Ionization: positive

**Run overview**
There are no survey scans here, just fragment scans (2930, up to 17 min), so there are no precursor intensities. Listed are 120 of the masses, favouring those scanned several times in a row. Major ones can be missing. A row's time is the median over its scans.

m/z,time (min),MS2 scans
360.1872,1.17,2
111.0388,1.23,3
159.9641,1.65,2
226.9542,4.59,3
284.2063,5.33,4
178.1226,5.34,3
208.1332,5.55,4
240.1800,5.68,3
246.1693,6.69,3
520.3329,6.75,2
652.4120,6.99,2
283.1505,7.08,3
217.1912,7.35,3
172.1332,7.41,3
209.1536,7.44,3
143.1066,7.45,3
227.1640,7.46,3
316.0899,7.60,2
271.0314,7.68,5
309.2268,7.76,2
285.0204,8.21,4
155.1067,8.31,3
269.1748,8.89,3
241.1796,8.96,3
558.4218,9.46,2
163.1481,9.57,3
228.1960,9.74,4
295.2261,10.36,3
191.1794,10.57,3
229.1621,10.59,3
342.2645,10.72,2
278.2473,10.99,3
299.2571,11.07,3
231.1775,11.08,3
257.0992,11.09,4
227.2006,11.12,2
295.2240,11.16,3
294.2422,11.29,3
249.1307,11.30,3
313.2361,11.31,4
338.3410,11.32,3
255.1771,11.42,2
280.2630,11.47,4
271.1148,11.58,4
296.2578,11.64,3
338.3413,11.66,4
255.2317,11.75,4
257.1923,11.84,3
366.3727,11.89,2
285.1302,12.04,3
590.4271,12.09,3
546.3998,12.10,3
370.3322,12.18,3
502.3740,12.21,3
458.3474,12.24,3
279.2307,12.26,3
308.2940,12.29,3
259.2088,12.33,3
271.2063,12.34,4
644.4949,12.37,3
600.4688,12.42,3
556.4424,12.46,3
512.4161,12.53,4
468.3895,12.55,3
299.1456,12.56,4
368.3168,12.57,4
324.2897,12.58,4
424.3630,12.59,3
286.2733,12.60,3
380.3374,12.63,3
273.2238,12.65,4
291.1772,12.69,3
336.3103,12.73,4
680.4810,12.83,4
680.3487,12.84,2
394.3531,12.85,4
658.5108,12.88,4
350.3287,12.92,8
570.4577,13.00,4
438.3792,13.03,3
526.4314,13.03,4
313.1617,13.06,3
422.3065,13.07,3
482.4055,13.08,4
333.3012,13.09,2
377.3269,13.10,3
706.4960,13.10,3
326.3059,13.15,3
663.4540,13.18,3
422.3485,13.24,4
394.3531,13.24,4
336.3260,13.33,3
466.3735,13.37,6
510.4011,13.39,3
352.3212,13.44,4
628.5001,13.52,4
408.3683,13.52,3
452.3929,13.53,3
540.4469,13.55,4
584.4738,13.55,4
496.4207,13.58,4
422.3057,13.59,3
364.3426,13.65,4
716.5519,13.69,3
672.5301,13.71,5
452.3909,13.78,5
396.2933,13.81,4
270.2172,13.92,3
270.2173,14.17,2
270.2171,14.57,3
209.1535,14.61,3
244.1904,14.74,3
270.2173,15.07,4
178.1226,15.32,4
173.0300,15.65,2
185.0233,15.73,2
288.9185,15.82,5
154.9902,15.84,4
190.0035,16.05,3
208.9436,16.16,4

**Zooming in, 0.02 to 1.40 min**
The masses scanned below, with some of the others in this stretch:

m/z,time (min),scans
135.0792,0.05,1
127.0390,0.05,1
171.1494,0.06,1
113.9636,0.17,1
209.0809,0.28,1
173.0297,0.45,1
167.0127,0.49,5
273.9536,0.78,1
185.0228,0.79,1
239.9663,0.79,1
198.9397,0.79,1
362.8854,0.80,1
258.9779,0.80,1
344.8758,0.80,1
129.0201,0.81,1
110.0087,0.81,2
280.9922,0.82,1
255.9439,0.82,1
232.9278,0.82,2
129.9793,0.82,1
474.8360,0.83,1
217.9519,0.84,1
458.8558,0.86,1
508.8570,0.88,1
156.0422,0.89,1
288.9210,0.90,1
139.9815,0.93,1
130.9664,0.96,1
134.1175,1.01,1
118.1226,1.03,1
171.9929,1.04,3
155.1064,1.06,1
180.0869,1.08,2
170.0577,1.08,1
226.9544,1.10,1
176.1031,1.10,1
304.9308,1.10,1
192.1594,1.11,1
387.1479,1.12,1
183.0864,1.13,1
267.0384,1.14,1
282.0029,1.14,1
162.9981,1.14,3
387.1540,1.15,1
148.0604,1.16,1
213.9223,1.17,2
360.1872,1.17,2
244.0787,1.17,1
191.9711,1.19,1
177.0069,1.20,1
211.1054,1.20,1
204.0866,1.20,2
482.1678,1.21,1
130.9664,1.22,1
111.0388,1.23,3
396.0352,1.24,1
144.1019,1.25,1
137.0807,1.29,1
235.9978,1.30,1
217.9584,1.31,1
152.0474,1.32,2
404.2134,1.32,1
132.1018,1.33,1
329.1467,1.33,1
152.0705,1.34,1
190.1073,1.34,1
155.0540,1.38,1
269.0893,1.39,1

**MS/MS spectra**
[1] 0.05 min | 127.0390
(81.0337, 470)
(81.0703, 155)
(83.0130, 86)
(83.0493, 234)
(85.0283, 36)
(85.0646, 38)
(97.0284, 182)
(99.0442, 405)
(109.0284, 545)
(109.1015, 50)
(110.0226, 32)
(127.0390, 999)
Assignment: Level 3: related to the [M+H-H2O]+ ion of 3,4-dihydroxyphenylglycol, OCC(O)c1ccc(O)c(O)c1, with -C2H2 (-26.0157 Da). Ion formula C6H7O3+. The formula is firmer than the structure.
Annotated peaks:
127.0390 C6H7O3+ precursor
109.0284 C6H5O2+ loss of H2O
99.0442 C5H7O2+ loss of CO
97.0284 C5H5O2+ loss of CH2O
85.0283 C4H5O2+ loss of C2H2O
83.0493 C5H7O+ loss of CO2
83.0130 C4H3O2+ loss of C2H4O
81.0337 C5H5O+ loss of CH2O2

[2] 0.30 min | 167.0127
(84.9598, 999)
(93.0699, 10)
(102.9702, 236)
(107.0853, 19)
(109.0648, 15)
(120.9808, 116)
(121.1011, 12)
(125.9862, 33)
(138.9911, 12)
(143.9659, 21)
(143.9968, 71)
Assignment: Reads as inorganic or metal-containing ion.

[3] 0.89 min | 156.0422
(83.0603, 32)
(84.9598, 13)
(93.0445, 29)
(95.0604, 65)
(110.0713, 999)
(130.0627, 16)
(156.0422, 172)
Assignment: Unassigned.

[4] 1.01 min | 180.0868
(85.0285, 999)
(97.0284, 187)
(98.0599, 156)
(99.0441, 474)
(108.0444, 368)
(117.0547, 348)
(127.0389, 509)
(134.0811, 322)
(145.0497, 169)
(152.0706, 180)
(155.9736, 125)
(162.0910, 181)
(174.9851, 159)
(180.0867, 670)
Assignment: C6H14NO5+; most likely C6H13NO5 as [M+H]+. No structure assigned.
Annotated peaks:
180.0867 C6H14NO5+ precursor
145.0497 C6H9O4+ loss of H2O + NH3
134.0811 C5H12NO3+ loss of CH2O2
127.0389 C6H7O3+ loss of 2 H2O + NH3
117.0547 C5H9O3+ loss of CH5NO2
108.0444 C6H6NO+
99.0441 C5H7O2+
98.0599 C5H8NO+
97.0284 C5H5O2+
85.0285 C4H5O2+

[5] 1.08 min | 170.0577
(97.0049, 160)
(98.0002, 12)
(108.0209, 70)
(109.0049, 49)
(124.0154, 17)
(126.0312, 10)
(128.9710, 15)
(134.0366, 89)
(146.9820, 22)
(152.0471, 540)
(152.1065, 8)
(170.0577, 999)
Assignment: Likely 2-(2-hydroxyethylamino)ethylphosphonic acid, O=P(O)(O)CCNCCO (C4H12NO4P, [M+H]+).
Chance of each structure for C4H12NO4P [M+H]+:
2-(2-hydroxyethylamino)ethylphosphonic acid, O=P(O)(O)CCNCCO: 72%
not listed: 28%
Annotated peaks:
170.0577 C4H13NO4P+ precursor
152.0471 C4H11NO3P+ loss of H2O
109.0049 C2H6O3P+ loss of C2H7NO
97.0049 CH6O3P+ loss of C3H7NO

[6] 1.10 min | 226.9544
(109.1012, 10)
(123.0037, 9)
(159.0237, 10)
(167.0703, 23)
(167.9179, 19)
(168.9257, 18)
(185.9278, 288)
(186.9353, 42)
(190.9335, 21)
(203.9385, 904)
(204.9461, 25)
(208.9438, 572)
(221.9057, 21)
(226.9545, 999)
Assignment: Reads as salt cluster ion.

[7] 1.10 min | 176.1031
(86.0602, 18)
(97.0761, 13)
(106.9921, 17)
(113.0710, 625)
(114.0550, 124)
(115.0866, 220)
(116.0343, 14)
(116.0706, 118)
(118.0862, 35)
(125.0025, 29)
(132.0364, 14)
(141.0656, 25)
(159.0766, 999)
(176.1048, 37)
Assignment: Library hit: Citrulline; C6H13N3O3; [M+H]+; N=C(O)NCCCC(N)C(=O)O.
Annotated peaks:
176.1048 C6H14N3O3+ precursor
159.0766 C6H11N2O3+ loss of NH3
141.0656 C6H9N2O2+ loss of H2O + NH3
116.0706 C5H10NO2+ (piece *CCCC(N)C(=O)O)
115.0866 C5H11N2O+ loss of CH3NO2
114.0550 C5H8NO2+ loss of CH6N2O
113.0710 C5H9N2O+ loss of CH5NO2
97.0761 C5H9N2+ loss of CH5NO3
86.0602 C4H8NO+ loss of C2H6N2O2

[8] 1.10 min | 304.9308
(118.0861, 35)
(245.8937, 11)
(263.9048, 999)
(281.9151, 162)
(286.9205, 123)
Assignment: Reads as inorganic or metal-containing ion.

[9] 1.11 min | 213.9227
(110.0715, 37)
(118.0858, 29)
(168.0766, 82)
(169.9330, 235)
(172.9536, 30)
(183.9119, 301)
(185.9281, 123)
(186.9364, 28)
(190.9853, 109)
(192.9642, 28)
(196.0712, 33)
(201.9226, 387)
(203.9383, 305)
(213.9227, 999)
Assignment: Reads as inorganic or metal-containing ion.

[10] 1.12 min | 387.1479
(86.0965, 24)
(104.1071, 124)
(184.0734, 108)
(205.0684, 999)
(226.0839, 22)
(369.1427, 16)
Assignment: Tentatively Mannitol, OCC(O)C(O)C(O)C(O)CO or a related isomer (C6H14O6, [2M+Na]+). This ion alone may not settle the call.
Annotated peaks:
205.0684 C6H14NaO6+ loss of C6H14O6

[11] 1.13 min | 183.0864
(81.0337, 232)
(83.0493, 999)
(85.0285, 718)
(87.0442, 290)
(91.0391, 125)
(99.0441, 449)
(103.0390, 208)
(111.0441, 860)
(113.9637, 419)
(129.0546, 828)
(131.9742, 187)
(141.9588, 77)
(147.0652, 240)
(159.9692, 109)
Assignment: Elutes with scan 10, and together they fit one molecule, C6H14O6, as [2M+Na]+ there and [M+H]+ here. [M+H]+ of C6H14O6; probably Mannitol, OCC(O)C(O)C(O)C(O)CO or a near isomer.
Annotated peaks:
147.0652 C6H11O4+ loss of 2 H2O
129.0546 C6H9O3+ loss of 3 H2O
111.0441 C6H7O2+
103.0390 C4H7O3+
99.0441 C5H7O2+
91.0391 C3H7O3+ loss of C3H8O3
87.0442 C4H7O2+
85.0285 C4H5O2+
83.0493 C5H7O+
81.0337 C5H5O+

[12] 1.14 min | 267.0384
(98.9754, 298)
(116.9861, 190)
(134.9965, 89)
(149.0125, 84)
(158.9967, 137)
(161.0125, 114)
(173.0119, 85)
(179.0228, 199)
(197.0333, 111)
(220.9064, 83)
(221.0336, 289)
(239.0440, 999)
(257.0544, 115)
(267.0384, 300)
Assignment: Reads as metal adduct ion.

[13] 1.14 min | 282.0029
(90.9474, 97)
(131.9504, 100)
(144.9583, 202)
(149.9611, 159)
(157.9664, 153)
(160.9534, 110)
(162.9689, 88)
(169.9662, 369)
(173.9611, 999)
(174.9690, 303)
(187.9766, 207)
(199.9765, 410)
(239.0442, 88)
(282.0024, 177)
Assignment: Reads as inorganic or metal-containing ion.

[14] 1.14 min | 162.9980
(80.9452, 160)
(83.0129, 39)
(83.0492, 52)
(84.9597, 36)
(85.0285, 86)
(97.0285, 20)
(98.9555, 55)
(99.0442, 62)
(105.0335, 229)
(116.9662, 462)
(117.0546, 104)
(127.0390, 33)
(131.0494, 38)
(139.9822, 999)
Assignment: Reads as inorganic or metal-containing ion.

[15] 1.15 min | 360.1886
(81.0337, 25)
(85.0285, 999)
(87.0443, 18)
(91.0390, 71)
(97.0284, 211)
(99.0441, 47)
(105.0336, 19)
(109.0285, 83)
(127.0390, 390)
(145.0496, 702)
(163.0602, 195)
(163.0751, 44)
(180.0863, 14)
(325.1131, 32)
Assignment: C13H30NO10+; most likely C13H26O10 as [M+NH4]+. No structure assigned. This scan alone may not settle the call.
Annotated peaks:
163.0751 C10H11O2+
163.0602 C6H11O5+
145.0496 C6H9O4+
127.0390 C6H7O3+
109.0285 C6H5O2+
99.0441 C5H7O2+
97.0284 C5H5O2+
91.0390 C3H7O3+
85.0285 C4H5O2+

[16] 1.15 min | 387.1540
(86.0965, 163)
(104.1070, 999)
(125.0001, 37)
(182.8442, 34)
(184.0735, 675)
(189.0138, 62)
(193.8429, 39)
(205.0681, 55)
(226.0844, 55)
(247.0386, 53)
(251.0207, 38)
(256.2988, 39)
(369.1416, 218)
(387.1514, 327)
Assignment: Losses from the precursor: C8H13NO5 to 184.0735. Low-mass fragments fit 104.1070 C5H14NO+, 86.0965 C5H12N+.

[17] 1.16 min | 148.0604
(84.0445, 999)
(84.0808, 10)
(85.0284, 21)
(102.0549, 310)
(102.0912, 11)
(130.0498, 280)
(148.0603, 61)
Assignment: [M+H]+ of C5H9NO4: glutamic acid, NC(CCC(=O)O)C(=O)O.
Chance of each structure for C5H9NO4 [M+H]+:
glutamic acid, NC(CCC(=O)O)C(=O)O: 94%
not listed: 6%
Annotated peaks:
148.0603 C5H10NO4+ precursor
130.0498 C5H8NO3+ loss of H2O
102.0549 C4H8NO2+ loss of CH2O2
84.0445 C4H6NO+ loss of CH2O2 + H2O

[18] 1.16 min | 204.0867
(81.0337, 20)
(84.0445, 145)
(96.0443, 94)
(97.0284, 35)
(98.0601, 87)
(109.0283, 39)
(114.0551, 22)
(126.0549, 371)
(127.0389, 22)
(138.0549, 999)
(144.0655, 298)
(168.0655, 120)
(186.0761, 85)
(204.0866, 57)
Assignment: C8H15NO6, seen as [M+H-H2O]+. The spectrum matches N-acetylglucosamine, CC(=O)NC1C(O)OC(CO)C(O)C1O (MSI level 2). Alternative with the same formula: N-Acetyl-D-Mannosamine (CC(=O)NC(C=O)C(O)C(O)C(O)CO).
Annotated peaks:
204.0866 C8H14NO5+ precursor
186.0761 C8H12NO4+ loss of H2O
168.0655 C8H10NO3+ loss of 2 H2O
144.0655 C6H10NO3+ loss of C2H4O2
138.0549 C7H8NO2+
127.0389 C6H7O3+ loss of C2H7NO2
126.0549 C6H8NO2+ loss of C2H6O3
109.0283 C6H5O2+
98.0601 C5H8NO+ loss of C3H6O4
97.0284 C5H5O2+ loss of C3H9NO3
96.0443 C5H6NO+ loss of C3H8O4
84.0445 C4H6NO+ loss of C4H8O4
81.0337 C5H5O+ loss of C3H9NO4

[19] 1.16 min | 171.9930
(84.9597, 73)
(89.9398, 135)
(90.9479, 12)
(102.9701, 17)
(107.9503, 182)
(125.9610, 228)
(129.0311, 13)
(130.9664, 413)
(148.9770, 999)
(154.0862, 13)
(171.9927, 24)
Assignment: Reads as inorganic or metal-containing ion.

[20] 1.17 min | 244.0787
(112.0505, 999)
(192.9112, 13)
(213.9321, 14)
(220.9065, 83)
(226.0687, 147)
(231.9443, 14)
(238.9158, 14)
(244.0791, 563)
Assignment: Composition C8H15NNaO6+; not identified further. This scan alone may not settle the call.

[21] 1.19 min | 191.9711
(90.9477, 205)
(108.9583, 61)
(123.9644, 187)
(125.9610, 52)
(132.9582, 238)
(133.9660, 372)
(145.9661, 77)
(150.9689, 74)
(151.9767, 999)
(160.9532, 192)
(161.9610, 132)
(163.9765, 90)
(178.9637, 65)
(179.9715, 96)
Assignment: Reads as inorganic or metal-containing ion.

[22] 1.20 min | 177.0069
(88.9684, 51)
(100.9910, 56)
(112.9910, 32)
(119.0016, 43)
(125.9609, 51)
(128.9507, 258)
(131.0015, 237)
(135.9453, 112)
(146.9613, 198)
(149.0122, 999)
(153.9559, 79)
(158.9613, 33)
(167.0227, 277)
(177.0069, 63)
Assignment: Reads as metal adduct ion.

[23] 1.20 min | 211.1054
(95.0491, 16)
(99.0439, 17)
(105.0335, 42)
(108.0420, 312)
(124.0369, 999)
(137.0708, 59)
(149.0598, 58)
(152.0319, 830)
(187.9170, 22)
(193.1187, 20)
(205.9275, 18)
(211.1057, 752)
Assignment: C8H16N2NaO3+; most likely C8H16N2O3 as [M+Na]+. No structure assigned.
Chance of each structure for C8H16N2O3 [M+Na]+:
DIBOA tetrahexose, C[N+](C)(C)C(CCC(N)=O)C(=O)[O-]: 25%
not listed: 75%
Annotated peaks:
211.1057 C8H16N2NaO3+ precursor
152.0319 C5H7NNaO3+ loss of C3H9N
137.0708 C7H9N2O+
124.0369 C4H7NNaO2+ loss of C4H9NO
108.0420 C4H7NNaO+ loss of C4H9NO2
105.0335 C7H5O+

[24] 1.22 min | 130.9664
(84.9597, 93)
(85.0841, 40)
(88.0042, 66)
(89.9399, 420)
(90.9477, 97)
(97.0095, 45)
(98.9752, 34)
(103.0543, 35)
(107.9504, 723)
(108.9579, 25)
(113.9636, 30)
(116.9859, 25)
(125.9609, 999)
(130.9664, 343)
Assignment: Reads as inorganic or metal-containing ion.

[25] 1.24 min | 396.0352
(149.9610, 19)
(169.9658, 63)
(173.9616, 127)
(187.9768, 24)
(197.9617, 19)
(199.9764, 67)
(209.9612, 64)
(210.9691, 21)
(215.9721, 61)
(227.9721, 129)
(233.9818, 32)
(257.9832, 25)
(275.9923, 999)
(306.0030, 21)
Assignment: Reads as inorganic or metal-containing ion.

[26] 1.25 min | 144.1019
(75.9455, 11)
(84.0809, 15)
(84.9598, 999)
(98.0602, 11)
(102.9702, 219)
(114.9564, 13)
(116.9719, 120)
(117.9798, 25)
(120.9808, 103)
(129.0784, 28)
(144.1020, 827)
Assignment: Best ion formula, uncertain: C7H14NO2+. This scan alone may not settle the call. Some main peaks are unassigned, so the spectrum may be mixed.

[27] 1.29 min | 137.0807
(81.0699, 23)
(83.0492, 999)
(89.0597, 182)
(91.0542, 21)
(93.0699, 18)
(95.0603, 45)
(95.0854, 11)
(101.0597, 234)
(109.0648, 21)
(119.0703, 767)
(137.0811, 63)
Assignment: Composition C5H13O4+; not identified further.
Annotated peaks:
137.0811 C5H13O4+ precursor
119.0703 C5H11O3+ loss of H2O
101.0597 C5H9O2+ loss of 2 H2O
89.0597 C4H9O2+ loss of CH4O2
83.0492 C5H7O+ loss of 3 H2O

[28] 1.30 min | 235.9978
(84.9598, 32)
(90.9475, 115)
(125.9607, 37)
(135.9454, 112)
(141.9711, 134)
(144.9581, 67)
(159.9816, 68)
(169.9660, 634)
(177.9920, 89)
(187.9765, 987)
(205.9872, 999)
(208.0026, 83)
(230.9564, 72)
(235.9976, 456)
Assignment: Reads as inorganic or metal-containing ion.

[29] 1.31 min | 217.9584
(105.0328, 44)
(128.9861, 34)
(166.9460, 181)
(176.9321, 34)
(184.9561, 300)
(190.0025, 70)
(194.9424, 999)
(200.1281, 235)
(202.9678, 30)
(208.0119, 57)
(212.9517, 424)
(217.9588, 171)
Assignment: Reads as inorganic or metal-containing ion.

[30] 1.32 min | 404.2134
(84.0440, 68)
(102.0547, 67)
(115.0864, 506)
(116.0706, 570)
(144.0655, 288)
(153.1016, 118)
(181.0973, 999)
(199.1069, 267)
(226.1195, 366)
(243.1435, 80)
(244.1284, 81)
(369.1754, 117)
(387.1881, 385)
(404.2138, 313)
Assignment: C16H30N5O7+; most likely C16H29N5O7 as [M+H]+. No structure assigned.
Annotated peaks:
404.2138 C16H30N5O7+ precursor
387.1881 C16H27N4O7+ loss of NH3
369.1754 C16H25N4O6+ loss of H2O + NH3
244.1284 C10H18N3O4+ loss of C6H12N2O3
226.1195 C10H16N3O3+ loss of C6H14N2O4
199.1069 C9H15N2O3+
181.0973 C9H13N2O2+
153.1016 C8H13N2O+
144.0655 C6H10NO3+
116.0706 C5H10NO2+
115.0864 C5H11N2O+
102.0547 C4H8NO2+
84.0440 C4H6NO+

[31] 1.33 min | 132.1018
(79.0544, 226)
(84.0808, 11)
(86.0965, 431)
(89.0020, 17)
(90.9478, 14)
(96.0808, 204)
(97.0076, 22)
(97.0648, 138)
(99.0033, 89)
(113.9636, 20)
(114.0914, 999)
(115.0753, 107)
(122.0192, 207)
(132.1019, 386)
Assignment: C6H14NO2+; most likely C6H13NO2 as [M+H]+. No structure assigned.
Chance of each structure for C6H13NO2 [M+H]+:
Aminocaproic acid, NCCCCCC(=O)O: 23%
NCCCCC(O)C=O (in silico): 4%
not listed: 73%
Annotated peaks:
132.1019 C6H14NO2+ precursor
115.0753 C6H11O2+ loss of NH3
114.0914 C6H12NO+ loss of H2O
97.0648 C6H9O+ loss of H2O + NH3
96.0808 C6H10N+ loss of 2 H2O
86.0965 C5H12N+ loss of CH2O2
79.0544 C6H7+ loss of 2 H2O + NH3

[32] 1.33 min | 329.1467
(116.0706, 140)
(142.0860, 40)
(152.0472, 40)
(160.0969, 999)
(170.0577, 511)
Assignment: Low-mass fragments fit 160.0969 C7H14NO3+, 116.0706 C5H10NO2+.

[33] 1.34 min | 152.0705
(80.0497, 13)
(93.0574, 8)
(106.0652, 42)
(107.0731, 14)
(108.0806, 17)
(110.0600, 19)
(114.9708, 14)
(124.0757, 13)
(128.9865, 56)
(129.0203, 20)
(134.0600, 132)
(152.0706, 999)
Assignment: Composition C8H10NO2+; not identified further.
Annotated peaks:
152.0706 C8H10NO2+ precursor
134.0600 C8H8NO+ loss of H2O
124.0757 C7H10NO+ loss of CO
110.0600 C6H8NO+ loss of C2H2O
108.0806 C7H10N+ loss of CO2
107.0731 C7H9N+•
106.0652 C7H8N+ loss of CH2O2
80.0497 C5H6N+ loss of C3H4O2

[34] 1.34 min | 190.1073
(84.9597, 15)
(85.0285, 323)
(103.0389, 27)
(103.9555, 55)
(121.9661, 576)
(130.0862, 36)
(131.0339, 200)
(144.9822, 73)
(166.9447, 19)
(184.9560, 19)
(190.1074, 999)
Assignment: Best ion formula, uncertain: C8H16NO4+. The call may need more than this one scan.

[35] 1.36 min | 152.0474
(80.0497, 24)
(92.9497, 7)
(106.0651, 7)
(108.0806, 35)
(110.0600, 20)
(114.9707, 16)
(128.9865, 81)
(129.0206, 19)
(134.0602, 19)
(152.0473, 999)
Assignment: Best ion formula, uncertain: C6H11KNO+. This ion alone may not settle the call.

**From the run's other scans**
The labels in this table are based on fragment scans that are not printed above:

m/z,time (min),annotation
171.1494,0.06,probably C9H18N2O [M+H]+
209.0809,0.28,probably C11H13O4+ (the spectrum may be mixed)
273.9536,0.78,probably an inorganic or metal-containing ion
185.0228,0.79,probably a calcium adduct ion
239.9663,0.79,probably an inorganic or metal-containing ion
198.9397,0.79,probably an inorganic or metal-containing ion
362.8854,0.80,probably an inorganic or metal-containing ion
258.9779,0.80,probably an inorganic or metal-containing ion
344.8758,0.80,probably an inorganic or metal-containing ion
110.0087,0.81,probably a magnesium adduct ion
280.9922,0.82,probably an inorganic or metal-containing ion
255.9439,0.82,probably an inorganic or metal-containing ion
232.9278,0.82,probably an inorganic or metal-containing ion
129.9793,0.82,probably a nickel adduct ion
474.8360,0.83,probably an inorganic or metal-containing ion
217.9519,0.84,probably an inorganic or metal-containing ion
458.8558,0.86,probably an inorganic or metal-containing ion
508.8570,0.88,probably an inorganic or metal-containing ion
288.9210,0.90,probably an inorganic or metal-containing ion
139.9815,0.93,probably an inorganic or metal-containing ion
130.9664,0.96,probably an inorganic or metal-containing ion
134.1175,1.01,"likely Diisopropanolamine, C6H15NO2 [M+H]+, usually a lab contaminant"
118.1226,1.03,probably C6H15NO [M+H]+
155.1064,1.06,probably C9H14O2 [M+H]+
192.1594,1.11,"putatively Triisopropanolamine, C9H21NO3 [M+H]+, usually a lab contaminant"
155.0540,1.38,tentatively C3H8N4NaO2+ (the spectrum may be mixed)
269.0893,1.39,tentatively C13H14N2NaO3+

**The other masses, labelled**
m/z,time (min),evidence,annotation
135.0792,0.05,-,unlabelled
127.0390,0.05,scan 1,C6H7O3+
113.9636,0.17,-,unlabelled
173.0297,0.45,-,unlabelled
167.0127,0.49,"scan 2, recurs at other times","probably an inorganic or metal-containing ion (perhaps background, or a peak's tail)"
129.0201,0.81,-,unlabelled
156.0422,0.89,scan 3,unlabelled
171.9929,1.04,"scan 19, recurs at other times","probably an inorganic or metal-containing ion (perhaps background, or a peak's tail)"
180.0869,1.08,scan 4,probably C6H13NO5 [M+H]+
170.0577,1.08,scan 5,"likely 2-(2-hydroxyethylamino)ethylphosphonic acid, C4H12NO4P [M+H]+"
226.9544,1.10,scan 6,probably a salt cluster ion
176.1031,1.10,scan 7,"putatively Citrulline, C6H13N3O3 [M+H]+"
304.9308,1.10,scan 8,probably an inorganic or metal-containing ion
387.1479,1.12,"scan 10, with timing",probably [2M+Na]+ of the molecule that gives 183.0864 (likely Mannitol or an isomer)
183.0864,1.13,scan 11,"likely Mannitol or an isomer, C6H14O6 [M+H]+"
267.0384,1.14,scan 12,probably a metal adduct ion
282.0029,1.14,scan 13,probably an inorganic or metal-containing ion
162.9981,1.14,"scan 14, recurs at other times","probably an inorganic or metal-containing ion (perhaps background, or a peak's tail)"
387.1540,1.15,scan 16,unlabelled
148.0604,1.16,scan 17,"glutamic acid, C5H9NO4 [M+H]+"
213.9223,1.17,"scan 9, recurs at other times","probably an inorganic or metal-containing ion (perhaps background, or a peak's tail)"
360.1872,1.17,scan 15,probably C13H26O10 [M+NH4]+
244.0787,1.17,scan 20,probably C8H15NNaO6+
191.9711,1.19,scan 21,probably an inorganic or metal-containing ion
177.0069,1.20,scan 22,probably a metal adduct ion
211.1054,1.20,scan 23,probably C8H16N2O3 [M+Na]+
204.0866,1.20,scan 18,"putatively N-acetylglucosamine or an isomer, C8H15NO6 [M+H-H2O]+"
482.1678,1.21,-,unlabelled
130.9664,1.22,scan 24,probably an inorganic or metal-containing ion
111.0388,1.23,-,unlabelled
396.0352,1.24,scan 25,probably an inorganic or metal-containing ion
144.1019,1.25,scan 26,tentatively C7H14NO2+ (the spectrum may be mixed)
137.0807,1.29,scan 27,C5H13O4+
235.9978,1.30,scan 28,probably an inorganic or metal-containing ion
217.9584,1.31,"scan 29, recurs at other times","probably an inorganic or metal-containing ion (perhaps background, or a peak's tail)"
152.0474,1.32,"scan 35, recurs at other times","tentatively C6H11KNO+ (perhaps background, or a peak's tail)"
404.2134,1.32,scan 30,probably C16H29N5O7 [M+H]+
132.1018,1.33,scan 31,probably C6H13NO2 [M+H]+
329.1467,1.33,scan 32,unlabelled
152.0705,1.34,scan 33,C8H10NO2+
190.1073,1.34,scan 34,tentatively C8H16NO4+

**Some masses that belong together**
- At 1.13 min, 2 masses probably come from one molecule, likely Mannitol or an isomer (C6H14O6): 183.0864 [M+H]+ and 387.1479 [2M+Na]+.